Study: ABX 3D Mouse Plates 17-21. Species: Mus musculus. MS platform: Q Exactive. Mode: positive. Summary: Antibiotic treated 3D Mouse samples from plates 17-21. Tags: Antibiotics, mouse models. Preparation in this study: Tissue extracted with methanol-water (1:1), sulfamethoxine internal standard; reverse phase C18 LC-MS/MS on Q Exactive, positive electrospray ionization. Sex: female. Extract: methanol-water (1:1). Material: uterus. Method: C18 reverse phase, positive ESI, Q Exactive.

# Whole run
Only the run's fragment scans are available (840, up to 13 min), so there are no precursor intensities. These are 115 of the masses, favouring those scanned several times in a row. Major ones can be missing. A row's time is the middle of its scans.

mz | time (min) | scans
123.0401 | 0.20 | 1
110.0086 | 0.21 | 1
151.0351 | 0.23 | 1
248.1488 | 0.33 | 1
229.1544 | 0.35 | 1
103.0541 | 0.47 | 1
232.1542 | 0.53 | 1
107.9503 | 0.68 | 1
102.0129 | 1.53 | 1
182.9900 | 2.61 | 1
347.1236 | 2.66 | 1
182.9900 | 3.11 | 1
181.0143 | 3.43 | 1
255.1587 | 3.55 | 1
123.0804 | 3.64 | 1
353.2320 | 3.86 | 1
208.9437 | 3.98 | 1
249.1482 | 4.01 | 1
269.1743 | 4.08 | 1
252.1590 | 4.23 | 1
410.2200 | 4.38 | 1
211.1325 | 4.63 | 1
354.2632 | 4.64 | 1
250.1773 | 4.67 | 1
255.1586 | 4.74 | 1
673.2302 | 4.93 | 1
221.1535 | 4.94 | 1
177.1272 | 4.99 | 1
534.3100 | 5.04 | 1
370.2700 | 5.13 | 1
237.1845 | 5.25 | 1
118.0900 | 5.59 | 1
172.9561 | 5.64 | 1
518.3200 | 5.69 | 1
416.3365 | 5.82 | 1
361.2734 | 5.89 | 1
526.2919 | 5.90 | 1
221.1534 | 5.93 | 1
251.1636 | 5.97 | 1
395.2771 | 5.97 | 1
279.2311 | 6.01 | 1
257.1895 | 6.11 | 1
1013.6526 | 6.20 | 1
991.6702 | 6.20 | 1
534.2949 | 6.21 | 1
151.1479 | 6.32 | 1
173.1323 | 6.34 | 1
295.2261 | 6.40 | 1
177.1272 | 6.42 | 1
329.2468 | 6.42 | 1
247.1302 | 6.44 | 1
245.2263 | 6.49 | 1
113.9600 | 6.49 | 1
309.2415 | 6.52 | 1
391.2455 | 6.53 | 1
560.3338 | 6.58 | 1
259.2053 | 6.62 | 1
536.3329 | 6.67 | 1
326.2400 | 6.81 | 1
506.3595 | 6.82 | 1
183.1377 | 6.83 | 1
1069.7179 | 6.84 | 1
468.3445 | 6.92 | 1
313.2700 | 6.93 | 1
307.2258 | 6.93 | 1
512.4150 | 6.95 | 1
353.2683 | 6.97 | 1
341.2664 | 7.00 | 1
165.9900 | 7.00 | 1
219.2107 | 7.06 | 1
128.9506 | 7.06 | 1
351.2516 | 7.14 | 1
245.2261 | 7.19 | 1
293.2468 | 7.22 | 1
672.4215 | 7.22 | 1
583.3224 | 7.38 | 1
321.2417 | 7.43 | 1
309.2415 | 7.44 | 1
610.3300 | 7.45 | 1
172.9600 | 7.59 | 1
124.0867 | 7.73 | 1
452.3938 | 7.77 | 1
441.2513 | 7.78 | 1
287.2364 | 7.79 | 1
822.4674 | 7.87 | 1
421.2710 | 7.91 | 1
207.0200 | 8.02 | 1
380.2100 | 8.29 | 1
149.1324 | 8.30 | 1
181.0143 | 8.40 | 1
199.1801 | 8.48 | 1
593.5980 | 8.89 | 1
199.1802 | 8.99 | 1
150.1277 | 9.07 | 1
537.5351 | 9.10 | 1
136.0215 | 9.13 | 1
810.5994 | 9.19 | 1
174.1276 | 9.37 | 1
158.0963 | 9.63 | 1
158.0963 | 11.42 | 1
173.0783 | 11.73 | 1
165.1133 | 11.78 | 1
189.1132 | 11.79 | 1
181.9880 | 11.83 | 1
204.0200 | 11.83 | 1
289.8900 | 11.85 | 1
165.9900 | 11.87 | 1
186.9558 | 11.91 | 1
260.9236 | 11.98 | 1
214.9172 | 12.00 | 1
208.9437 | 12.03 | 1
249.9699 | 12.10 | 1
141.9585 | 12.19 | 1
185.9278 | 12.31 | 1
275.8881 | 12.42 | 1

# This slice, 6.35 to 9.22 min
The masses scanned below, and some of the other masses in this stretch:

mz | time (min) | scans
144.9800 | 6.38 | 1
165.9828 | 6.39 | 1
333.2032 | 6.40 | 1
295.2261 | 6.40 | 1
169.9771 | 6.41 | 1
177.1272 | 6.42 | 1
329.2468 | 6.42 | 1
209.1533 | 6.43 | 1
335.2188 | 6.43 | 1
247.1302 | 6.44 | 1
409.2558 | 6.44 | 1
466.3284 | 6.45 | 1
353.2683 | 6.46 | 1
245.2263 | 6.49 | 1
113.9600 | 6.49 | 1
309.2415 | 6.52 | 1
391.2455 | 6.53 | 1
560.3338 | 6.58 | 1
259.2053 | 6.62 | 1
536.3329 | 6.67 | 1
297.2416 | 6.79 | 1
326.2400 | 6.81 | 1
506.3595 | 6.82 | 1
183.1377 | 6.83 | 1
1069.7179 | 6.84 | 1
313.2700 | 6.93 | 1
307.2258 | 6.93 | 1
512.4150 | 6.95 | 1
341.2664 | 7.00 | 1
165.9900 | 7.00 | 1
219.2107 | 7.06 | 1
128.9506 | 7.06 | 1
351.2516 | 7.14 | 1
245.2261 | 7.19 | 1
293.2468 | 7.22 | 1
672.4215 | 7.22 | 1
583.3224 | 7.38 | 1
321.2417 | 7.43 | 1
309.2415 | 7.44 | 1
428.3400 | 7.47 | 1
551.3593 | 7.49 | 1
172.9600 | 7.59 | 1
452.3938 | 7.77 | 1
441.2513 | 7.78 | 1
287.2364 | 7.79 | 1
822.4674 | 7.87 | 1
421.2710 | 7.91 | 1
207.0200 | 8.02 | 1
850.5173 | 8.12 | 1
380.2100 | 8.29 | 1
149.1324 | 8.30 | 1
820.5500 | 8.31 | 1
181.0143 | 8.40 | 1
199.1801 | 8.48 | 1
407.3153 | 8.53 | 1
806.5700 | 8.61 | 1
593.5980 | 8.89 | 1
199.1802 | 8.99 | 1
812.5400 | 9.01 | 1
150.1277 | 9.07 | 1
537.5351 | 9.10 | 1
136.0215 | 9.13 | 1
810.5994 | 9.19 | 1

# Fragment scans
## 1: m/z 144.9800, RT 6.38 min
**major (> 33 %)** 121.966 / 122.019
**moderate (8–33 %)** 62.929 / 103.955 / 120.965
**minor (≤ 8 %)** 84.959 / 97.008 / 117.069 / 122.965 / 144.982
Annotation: Reads as inorganic or metal-containing ion.

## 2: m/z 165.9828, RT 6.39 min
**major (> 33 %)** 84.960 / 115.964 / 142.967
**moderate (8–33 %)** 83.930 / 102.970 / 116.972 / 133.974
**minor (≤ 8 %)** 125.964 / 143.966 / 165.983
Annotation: Reads as inorganic or metal-containing ion.

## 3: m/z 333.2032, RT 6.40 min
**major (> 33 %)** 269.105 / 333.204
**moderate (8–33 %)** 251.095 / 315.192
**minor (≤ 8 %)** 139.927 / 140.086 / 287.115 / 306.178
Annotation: Tentative composition C18H30NaO4+. A better scan would help confirm this.

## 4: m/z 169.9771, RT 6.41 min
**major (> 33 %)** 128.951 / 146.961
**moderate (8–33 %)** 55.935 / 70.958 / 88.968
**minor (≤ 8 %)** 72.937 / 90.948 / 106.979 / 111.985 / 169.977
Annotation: Reads as inorganic or metal-containing ion.

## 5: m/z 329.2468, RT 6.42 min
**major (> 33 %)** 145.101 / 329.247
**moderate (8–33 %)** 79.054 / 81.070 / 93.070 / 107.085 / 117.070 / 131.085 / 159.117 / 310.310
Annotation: Fragment formulas: 145.101 C11H13+, 131.085 C10H11+, 117.070 C9H9+. Likely the lipid FA 22:5;O (C22H34O3, [M+H-H2O]+).

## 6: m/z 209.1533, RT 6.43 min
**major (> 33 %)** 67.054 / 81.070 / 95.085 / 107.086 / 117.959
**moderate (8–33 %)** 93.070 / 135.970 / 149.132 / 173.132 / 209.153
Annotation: Fragment formulas: 95.085 C7H11+, 67.054 C5H7+. Ion formula C13H21O2+; adduct and structure open.

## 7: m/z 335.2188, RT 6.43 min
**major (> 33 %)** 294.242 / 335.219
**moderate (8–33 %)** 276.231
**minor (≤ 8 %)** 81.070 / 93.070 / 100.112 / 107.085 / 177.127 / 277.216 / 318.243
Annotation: Peaks explained: 277.216 C18H29O2+, 177.127 C12H17O+. Tentative composition C18H32NaO4+.

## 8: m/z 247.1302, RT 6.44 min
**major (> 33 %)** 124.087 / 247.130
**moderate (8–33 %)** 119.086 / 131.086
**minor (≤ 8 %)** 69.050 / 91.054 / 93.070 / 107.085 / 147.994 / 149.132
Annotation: Ion formula C13H20NaO3+; adduct and structure open. This ion alone may not settle the call.

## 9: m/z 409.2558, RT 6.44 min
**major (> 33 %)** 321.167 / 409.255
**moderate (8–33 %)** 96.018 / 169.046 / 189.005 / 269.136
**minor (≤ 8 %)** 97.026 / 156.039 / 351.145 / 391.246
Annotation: Likely formula C21H38O6 ([M+Na]+, ion C21H38NaO6+).

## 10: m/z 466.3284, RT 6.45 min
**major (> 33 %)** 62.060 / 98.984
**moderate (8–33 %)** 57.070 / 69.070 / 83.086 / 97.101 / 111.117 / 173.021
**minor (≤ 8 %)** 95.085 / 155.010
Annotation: Likely formula C23H48NO6P ([M+H]+, ion C23H49NO6P+). Class: Glycerophospholipids.

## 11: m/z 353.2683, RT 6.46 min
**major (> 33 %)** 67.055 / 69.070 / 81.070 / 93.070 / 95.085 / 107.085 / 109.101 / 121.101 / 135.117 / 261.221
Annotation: Tentatively the lipid MG 18:3 (C21H36O4, [M+H]+).

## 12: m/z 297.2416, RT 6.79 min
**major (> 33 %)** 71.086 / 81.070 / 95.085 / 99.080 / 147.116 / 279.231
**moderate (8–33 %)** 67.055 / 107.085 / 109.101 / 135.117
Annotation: Assigned product ions: 279.231 C18H31O2+, 99.080 C6H11O+, 81.070 C6H9+, 71.086 C5H11+. Ion formula C18H33O3+; adduct and structure open.

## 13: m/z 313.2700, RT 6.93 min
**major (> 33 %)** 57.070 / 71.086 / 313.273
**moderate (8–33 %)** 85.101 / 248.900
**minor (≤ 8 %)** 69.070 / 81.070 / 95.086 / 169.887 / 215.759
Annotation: Small ions: 95.086 C7H11+, 85.101 C6H13+, 81.070 C6H9+, 71.086 C5H11+, 57.070 C4H9+.

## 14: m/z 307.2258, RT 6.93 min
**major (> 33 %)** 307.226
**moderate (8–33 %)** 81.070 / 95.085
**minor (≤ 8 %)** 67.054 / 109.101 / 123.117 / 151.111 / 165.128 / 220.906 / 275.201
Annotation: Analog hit: FA 18:3 methyl ester | [M+H]+ | delta +13.9793 | +O -H2. 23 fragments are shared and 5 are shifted. So [M+H]+ of C19H30O3. Probably CH2 oxidized to a carbonyl; the site is not known. The formula is firmer than the structure.

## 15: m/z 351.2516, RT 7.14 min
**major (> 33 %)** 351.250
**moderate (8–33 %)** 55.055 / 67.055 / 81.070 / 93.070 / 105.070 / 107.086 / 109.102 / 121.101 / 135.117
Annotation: Assigned product ions: 135.117 C10H15+, 93.070 C7H9+, 81.070 C6H9+, 67.055 C5H7+. [M+H]+ of C21H34O4. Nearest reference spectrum 10-Gingerol, c1(OC)cc(CCC(=O)CC(O)CCCCCCCCC)ccc1O; the fit is partial, so an isomer is as likely. Chain isomers are possible. Class: Phenols.

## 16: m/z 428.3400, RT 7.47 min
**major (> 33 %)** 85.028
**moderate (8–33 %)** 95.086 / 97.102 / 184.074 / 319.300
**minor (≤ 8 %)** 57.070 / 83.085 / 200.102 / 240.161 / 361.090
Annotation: Small ions: 97.102 C7H13+, 95.086 C7H11+, 85.028 C4H5O2+, 83.085 C6H11+, 57.070 C4H9+.

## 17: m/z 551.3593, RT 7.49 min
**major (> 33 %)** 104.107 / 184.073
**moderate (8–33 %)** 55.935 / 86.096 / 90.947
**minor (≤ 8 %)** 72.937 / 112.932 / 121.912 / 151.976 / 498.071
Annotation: Small ions: 104.107 C5H14NO+, 86.096 C5H12N+. Possible markers: 104.107 (choline).

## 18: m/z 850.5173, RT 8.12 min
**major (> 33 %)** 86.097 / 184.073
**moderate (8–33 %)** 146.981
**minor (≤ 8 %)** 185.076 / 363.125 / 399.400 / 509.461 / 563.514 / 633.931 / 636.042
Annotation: Tentative composition C44H78NNaO11P+.

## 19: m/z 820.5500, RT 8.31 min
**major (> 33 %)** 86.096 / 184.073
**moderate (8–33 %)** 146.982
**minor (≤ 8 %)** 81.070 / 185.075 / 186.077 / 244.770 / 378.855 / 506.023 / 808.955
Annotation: Small ions: 86.096 C5H12N+, 81.070 C6H9+.

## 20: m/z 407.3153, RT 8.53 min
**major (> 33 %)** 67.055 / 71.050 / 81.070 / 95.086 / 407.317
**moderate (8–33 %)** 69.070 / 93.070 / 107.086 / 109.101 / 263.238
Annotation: Ion formula C25H43O4+; adduct and structure open.

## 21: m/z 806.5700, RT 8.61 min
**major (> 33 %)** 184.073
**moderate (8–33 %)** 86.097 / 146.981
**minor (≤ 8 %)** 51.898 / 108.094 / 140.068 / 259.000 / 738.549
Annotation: Fragment formulas: 184.073 C5H15NO4P+, 86.097 C5H12N+. Lipid PC 38:6 (C46H80NO8P, [M+H]+); chains and positions are not fixed.

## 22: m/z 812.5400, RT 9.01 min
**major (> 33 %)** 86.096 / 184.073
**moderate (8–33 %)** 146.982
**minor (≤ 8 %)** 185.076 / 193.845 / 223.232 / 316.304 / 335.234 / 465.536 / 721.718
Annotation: Ion formula C42H80NNaO10P+; adduct and structure open. Class: Glycerophospholipids. This ion alone may not settle the call.

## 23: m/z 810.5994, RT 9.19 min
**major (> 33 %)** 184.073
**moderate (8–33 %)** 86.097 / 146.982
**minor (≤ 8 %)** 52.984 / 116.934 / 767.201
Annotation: Tentative composition C46H85NO8P+.

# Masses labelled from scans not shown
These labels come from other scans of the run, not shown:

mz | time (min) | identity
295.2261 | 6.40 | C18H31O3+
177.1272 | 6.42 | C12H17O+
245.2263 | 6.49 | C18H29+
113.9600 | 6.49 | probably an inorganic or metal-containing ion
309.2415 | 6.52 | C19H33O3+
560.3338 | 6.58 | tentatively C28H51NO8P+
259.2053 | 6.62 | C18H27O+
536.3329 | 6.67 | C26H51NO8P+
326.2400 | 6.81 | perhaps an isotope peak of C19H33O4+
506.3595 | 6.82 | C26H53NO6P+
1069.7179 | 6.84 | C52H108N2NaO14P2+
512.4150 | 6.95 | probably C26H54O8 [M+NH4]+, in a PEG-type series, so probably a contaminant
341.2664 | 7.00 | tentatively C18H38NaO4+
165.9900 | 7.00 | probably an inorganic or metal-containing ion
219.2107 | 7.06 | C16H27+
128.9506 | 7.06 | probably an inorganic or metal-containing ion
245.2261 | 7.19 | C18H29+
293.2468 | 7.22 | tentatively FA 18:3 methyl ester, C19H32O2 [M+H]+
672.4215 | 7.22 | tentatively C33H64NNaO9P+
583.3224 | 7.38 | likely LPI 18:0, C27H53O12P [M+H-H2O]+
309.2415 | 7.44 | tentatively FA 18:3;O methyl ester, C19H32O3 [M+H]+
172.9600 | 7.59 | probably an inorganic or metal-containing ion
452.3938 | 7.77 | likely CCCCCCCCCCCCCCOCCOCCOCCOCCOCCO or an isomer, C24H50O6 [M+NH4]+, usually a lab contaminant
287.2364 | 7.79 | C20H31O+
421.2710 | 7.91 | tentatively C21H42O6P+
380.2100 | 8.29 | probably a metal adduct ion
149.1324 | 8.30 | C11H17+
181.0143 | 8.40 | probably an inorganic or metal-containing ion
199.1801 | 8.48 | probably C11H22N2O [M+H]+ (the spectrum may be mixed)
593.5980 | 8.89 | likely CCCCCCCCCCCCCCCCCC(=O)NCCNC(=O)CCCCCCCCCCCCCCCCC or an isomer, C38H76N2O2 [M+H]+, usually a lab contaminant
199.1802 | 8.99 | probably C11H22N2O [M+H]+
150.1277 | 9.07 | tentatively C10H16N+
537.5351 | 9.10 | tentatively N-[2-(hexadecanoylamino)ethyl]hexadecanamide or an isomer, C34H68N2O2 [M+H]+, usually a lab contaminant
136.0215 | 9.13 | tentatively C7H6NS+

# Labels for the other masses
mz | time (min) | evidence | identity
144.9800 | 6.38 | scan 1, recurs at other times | probably an inorganic or metal-containing ion (perhaps background, or a peak's tail)
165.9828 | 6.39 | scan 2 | probably an inorganic or metal-containing ion
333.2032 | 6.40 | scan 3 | tentatively C18H30NaO4+
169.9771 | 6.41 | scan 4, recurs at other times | probably an inorganic or metal-containing ion (perhaps background, or a peak's tail)
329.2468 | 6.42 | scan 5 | likely FA 22:5;O, C22H34O3 [M+H-H2O]+
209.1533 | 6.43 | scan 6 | C13H21O2+
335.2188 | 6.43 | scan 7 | tentatively C18H32NaO4+
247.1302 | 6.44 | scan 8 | probably C13H20NaO3+
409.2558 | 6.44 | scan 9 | probably C21H38O6 [M+Na]+
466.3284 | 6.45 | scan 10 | probably C23H48NO6P [M+H]+
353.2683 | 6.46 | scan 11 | tentatively MG 18:3, C21H36O4 [M+H]+
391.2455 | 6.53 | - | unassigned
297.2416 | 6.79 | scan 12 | C18H33O3+
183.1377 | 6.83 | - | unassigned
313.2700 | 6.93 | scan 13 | unassigned
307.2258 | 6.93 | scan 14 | probably C19H30O3 [M+H]+
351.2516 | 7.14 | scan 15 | tentatively 10-Gingerol or an isomer, C21H34O4 [M+H]+
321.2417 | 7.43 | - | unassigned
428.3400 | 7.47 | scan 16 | unassigned
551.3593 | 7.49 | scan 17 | unassigned
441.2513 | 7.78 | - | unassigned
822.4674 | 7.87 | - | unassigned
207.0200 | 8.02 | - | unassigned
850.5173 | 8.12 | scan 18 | tentatively C44H78NNaO11P+
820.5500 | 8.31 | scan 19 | unassigned
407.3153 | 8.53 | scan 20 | C25H43O4+
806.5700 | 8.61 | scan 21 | PC 38:6, C46H80NO8P [M+H]+
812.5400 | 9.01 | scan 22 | probably C42H80NNaO10P+
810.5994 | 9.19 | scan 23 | tentatively C46H85NO8P+